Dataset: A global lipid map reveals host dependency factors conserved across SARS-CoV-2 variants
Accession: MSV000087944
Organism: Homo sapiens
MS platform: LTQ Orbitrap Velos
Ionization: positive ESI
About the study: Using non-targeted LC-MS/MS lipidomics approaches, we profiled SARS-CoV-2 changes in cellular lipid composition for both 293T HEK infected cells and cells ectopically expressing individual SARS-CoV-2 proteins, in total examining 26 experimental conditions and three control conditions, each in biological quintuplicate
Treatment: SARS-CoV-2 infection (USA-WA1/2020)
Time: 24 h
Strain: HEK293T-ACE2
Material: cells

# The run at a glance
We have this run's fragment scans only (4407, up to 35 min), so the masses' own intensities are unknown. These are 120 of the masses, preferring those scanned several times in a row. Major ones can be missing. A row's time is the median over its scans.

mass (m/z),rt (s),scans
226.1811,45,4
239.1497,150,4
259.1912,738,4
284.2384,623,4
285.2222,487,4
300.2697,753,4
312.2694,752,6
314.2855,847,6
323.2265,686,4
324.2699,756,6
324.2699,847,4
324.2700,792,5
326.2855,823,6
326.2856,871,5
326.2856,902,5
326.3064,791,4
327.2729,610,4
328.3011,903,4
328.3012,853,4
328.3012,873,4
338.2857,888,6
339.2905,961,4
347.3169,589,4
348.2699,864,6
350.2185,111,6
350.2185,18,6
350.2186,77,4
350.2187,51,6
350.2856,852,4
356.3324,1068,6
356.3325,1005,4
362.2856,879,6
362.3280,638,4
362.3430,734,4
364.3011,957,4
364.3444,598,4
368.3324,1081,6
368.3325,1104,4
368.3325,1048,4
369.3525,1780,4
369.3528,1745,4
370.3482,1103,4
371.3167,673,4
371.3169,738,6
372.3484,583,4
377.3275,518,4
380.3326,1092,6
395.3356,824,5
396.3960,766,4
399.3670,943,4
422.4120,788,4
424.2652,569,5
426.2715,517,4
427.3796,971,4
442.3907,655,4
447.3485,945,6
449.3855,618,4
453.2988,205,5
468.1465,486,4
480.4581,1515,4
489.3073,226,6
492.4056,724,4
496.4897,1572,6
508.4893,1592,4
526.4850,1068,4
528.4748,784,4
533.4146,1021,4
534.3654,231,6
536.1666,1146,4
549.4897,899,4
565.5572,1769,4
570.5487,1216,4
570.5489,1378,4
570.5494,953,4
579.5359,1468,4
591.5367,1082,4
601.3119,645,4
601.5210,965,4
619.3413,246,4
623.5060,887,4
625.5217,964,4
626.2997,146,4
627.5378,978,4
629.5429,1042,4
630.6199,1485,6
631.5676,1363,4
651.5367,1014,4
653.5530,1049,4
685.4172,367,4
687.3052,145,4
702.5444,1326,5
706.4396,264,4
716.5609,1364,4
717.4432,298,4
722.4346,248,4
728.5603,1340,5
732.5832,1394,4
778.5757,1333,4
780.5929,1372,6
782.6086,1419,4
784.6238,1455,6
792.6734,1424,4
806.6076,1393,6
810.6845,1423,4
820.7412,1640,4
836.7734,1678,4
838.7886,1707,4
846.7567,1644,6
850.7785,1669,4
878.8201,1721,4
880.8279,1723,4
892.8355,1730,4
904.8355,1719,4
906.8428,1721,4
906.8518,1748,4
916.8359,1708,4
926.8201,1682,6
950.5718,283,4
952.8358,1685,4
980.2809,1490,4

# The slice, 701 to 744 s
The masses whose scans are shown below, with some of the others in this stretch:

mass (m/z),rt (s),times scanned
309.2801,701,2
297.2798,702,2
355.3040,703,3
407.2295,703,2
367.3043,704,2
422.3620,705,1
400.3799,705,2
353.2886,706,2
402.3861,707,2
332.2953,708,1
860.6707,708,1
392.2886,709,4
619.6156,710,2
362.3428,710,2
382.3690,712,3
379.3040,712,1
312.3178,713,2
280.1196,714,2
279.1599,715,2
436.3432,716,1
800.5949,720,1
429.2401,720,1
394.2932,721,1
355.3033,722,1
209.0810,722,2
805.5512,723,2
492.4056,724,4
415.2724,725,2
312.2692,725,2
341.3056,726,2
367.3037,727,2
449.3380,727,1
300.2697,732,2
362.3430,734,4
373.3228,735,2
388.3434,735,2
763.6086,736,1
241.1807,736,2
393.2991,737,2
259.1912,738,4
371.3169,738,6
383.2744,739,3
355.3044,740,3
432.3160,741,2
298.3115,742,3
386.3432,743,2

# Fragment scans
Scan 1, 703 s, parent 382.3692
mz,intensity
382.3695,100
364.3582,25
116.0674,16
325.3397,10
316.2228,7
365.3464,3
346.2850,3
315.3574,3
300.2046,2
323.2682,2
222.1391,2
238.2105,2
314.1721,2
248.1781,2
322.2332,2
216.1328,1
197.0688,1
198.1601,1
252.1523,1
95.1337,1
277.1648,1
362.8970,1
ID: Likely formula C24H47NO2 ([M+H]+, ion C24H48NO2+).

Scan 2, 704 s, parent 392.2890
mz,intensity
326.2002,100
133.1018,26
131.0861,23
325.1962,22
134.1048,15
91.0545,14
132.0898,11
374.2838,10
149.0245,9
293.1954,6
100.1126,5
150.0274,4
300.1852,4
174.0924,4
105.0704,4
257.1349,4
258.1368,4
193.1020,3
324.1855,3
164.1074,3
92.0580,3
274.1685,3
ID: Fragments with one fitting formula: 133.1018 C10H13+, 131.0861 C10H11+, 100.1126 C6H14N+, 91.0545 C7H7+. No confident formula. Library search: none.

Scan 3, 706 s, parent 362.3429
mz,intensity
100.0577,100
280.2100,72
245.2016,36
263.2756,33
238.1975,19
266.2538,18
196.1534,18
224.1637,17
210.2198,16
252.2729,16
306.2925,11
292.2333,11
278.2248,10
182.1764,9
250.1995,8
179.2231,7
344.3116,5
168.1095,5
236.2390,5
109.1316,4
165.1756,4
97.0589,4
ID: Ion formula probably C24H44NO+. Much of the strong signal is not assigned to this ion.

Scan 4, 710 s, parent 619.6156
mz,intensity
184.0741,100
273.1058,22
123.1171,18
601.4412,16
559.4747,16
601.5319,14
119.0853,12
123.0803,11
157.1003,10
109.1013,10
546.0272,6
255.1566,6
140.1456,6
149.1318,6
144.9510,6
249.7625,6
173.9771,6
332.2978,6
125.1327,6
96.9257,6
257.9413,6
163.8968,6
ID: Fragments with one fitting formula: 125.1327 C9H17+, 123.1171 C9H15+, 109.1013 C8H13+. No confident formula. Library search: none.

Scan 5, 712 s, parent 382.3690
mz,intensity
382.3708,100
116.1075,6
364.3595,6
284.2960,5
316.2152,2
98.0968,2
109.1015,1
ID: The ion is C24H48NO2+.
Annotated peaks:
- 382.3708 = C24H48NO2+ (precursor)
- 364.3595 = C24H46NO+ loss of H2O
- 284.2960 = C18H38NO+ loss of C6H10O
- 116.1075 = C6H14NO+
- 109.1015 = C8H13+
- 98.0968 = C6H12N+

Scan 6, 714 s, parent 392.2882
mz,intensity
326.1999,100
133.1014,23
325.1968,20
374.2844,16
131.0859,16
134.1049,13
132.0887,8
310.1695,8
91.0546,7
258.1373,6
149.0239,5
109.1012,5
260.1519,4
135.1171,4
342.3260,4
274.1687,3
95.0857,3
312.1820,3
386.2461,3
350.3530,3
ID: Fragments with one fitting formula: 133.1014 C10H13+, 131.0859 C10H11+, 91.0546 C7H7+. No confident formula. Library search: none.

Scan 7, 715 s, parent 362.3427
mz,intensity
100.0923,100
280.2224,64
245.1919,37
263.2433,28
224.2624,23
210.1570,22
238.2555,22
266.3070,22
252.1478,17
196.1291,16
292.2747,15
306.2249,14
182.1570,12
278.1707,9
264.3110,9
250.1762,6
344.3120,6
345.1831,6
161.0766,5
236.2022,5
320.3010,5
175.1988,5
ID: Ion formula probably C24H44NO+. Much of the strong signal is not assigned to this ion.

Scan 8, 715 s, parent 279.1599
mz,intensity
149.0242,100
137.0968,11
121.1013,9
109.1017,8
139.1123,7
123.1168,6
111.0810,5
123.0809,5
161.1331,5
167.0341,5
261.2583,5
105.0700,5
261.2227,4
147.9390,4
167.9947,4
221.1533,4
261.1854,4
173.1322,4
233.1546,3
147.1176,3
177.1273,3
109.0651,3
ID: Likely formula C16H22O4 ([M+H]+, ion C16H23O4+). Class: Benzene and substituted derivatives.
Ranked candidates for C16H22O4 [M+H]+:
- Dibutyl phthalate, CCCCOC(=O)c1ccccc1C(=O)OCCCC: 0.19
- MEHP, CCCCC(CC)COC(=O)c1ccccc1C(=O)O: 0.04
- Octyl hydrogen phthalate, CCCCCCCCOC(=O)c1ccccc1C(=O)O: 0.04
- Diisobutyl phthalate, CC(C)COC(=O)c1ccccc1C(=O)OCC(C)C: 0.04
- not listed: 0.69
Annotated peaks:
- 167.0341 = C8H7O4+ loss of C8H16
- 161.1331 = C12H17+ loss of C4H6O4
- 149.0242 = C8H5O3+ loss of C8H18O
- 139.1123 = C9H15O+ loss of C7H8O3
- 137.0968 = C9H13O+ loss of C7H10O3
- 123.1168 = C9H15+ loss of C7H8O4
- 123.0809 = C8H11O+ loss of C8H12O3
- 121.1013 = C9H13+ loss of C7H10O4
- 111.0810 = C7H11O+ loss of C9H12O3
- 109.1017 = C8H13+ loss of C8H10O4
- 105.0700 = C8H9+ loss of C8H14O4

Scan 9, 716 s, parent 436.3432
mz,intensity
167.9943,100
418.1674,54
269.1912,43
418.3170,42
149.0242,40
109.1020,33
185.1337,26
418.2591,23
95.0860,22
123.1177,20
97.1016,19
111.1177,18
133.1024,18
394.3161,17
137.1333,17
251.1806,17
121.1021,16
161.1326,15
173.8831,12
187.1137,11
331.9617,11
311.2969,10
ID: Ion formula probably C26H46NO4+.

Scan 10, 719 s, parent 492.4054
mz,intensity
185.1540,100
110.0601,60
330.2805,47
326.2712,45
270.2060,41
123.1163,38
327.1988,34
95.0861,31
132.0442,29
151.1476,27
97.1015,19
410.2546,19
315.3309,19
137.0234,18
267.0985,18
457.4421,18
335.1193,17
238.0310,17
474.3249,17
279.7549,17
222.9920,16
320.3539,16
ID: Ion formula probably C30H54NO4+. A better scan would help confirm this.
Annotated peaks:
- 330.2805 = C22H36NO+ loss of C8H18O3
- 326.2712 = C19H36NO3+ loss of C11H18O
- 185.1540 = C11H21O2+
- 137.0234 = C7H5O3+
- 132.0442 = C8H6NO+
- 123.1163 = C9H15+
- 110.0601 = C6H8NO+
- 97.1015 = C7H13+
- 95.0861 = C7H11+

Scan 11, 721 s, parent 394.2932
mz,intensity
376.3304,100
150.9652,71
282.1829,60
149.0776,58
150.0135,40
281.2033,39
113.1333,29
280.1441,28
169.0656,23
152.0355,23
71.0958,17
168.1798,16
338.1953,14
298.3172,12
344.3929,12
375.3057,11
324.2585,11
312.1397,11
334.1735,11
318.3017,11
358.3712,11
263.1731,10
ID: Fragments with one fitting formula: 113.1333 C8H17+. No confident formula. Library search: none.

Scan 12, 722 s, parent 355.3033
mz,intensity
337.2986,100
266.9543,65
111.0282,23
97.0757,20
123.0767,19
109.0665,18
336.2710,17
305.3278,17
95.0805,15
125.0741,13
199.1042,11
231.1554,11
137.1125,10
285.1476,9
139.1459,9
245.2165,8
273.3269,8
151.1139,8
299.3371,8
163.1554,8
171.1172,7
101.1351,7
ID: Fragments with one fitting formula: 163.1554 C6H19N4O+. No confident formula. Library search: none.

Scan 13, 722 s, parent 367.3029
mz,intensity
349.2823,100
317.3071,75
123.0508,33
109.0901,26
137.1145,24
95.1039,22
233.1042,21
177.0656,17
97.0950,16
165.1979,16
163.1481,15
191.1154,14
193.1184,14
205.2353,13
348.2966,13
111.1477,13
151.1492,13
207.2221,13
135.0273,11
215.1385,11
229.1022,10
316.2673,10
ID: Fragments with one fitting formula: 163.1481 C12H19+, 151.1492 C11H19+. No confident formula. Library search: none.

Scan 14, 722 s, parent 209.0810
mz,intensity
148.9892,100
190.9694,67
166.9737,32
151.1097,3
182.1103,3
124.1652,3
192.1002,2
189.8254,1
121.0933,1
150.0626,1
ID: Ion formula probably C11H13O4+. A better scan would help confirm this. Much of the strong signal is not assigned to this ion.

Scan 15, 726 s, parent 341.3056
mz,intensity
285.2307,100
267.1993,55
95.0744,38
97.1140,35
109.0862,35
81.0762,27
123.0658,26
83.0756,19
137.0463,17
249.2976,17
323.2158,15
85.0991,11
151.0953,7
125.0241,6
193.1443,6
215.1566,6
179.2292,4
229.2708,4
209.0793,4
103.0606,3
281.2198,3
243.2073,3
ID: Ion formula probably C21H41O3+. A better scan would help confirm this. Much of the strong signal is not assigned to this ion.

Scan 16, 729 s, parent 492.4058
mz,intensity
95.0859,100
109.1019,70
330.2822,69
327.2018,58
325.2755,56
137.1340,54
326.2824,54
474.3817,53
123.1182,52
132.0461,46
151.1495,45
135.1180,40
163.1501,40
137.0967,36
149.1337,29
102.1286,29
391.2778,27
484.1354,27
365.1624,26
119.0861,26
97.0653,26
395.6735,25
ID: Ion formula probably C30H54NO4+.
Annotated peaks:
- 325.2755 = C20H37O3+ loss of C10H17NO
- 151.1495 = C11H19+
- 149.1337 = C11H17+
- 137.1340 = C10H17+
- 137.0967 = C9H13O+
- 135.1180 = C10H15+
- 123.1182 = C9H15+
- 119.0861 = C9H11+
- 109.1019 = C8H13+
- 102.1286 = C6H16N+
- 97.0653 = C6H9O+
- 95.0859 = C7H11+

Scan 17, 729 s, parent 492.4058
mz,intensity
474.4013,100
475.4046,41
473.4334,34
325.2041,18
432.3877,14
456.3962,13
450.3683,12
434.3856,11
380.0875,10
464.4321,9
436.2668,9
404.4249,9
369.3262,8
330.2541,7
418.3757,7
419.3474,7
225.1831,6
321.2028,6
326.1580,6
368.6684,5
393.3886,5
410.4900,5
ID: Ion formula probably C30H54NO4+.

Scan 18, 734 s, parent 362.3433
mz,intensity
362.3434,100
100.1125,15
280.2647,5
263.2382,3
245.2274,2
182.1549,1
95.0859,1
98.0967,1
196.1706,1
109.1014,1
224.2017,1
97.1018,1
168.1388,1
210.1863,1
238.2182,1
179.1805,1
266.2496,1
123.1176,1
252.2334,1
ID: The ion is C24H44NO+. Class: Fatty Acyls.
Annotated peaks:
- 362.3434 = C24H44NO+ (precursor)
- 280.2647 = C18H34NO+ loss of C6H10
- 266.2496 = C17H32NO+ loss of C7H12
- 263.2382 = C18H31O+ loss of C6H13N
- 245.2274 = C18H29+ loss of C6H15NO
- 238.2182 = C15H28NO+ loss of C9H16
- 224.2017 = C14H26NO+ loss of C10H18
- 210.1863 = C13H24NO+ loss of C11H20
- 196.1706 = C12H22NO+ loss of C12H22
- 182.1549 = C11H20NO+ loss of C13H24
- 179.1805 = C13H23+ loss of C11H21NO
- 168.1388 = C10H18NO+ loss of C14H26
- 123.1176 = C9H15+
- 109.1014 = C8H13+
- 100.1125 = C6H14N+
- 98.0967 = C6H12N+
- 97.1018 = C7H13+
- 95.0859 = C7H11+

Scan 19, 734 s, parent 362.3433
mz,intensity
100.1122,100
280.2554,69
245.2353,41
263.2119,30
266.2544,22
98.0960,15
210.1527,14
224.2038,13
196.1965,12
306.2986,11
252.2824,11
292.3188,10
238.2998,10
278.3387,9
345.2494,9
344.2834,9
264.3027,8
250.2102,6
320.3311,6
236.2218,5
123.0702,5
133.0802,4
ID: Likely formula C24H43NO ([M+H]+, ion C24H44NO+). Much of the strong signal is not assigned to this ion.

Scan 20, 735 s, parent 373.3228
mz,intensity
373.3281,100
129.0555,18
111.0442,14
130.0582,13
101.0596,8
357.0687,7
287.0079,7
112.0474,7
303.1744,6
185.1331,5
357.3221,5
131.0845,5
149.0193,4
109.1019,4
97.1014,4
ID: Fragments with one fitting formula: 129.0555 C6H9O3+, 111.0442 C6H7O2+, 109.1019 C8H13+, 97.1014 C7H13+. No confident formula. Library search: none.

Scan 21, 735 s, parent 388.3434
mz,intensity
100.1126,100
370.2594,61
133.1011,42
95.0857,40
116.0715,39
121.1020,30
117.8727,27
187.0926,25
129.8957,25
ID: Ion formula probably C22H46NO4+.
Ranked candidates for C22H42O4 [M+NH4]+:
- 1-hydroxybutan-2-yl (E)-18-hydroxyoctadec-9-enoate, CCC(CO)OC(=O)CCCCCCCC=CCCCCCCCCO: 0.17
- (3-hydroxy-2-methylpropyl) (E)-18-hydroxyoctadec-9-enoate, CC(CO)COC(=O)CCCCCCCC=CCCCCCCCCO: 0.07
- Dimethyl icosanedioate, COC(=O)CCCCCCCCCCCCCCCCCCC(=O)OC: 0.04
- not listed: 0.72
Annotated peaks:
- 133.1011 = C10H13+
- 121.1020 = C9H13+
- 116.0715 = C5H10NO2+
- 100.1126 = C6H14N+
- 95.0857 = C7H11+

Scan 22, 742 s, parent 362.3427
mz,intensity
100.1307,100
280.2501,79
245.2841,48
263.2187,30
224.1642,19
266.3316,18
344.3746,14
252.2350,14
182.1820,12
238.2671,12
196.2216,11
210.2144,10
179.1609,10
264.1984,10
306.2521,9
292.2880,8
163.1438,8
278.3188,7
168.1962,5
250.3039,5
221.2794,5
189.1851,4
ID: Ion formula probably C24H44NO+. Much of the strong signal is not assigned to this ion.

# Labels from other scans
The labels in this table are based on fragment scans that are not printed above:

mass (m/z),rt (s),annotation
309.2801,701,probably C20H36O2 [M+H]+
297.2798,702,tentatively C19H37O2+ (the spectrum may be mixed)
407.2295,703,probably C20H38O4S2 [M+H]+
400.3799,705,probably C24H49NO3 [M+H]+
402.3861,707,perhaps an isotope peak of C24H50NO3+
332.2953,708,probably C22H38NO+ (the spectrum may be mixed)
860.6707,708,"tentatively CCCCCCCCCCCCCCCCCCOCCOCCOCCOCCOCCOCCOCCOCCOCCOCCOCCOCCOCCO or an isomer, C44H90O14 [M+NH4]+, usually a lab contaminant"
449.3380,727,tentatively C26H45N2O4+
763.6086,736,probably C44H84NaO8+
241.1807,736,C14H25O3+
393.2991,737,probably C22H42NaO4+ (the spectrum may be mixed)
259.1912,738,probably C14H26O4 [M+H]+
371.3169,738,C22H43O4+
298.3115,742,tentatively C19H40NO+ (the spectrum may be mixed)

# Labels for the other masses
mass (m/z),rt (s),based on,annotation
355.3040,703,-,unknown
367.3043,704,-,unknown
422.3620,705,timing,probably [M+Na]+ of the molecule that gives 400.3799 (C24H49NO3)
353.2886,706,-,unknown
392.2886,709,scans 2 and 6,unknown
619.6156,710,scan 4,unknown
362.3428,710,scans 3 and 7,tentatively C24H44NO+ (the spectrum may be mixed)
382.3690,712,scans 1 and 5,probably C24H47NO2 [M+H]+
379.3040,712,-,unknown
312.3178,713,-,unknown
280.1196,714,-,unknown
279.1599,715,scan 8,probably C16H22O4 [M+H]+
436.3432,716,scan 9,tentatively C26H46NO4+
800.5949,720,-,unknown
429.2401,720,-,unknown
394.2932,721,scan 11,unknown
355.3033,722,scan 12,unknown
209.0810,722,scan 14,tentatively C11H13O4+ (the spectrum may be mixed)
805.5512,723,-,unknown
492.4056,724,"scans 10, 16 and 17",tentatively C30H54NO4+
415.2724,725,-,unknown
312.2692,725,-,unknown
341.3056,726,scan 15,tentatively C21H41O3+ (the spectrum may be mixed)
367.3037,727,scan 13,unknown
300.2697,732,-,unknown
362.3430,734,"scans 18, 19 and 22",probably C24H43NO [M+H]+ (the spectrum may be mixed)
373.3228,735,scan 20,unknown
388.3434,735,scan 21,tentatively C22H46NO4+
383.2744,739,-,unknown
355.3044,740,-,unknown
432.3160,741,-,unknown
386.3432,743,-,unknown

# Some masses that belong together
- At 705 s, 2 masses probably come from one molecule, C24H49NO3: 400.3799 [M+H]+ and 422.3620 [M+Na]+.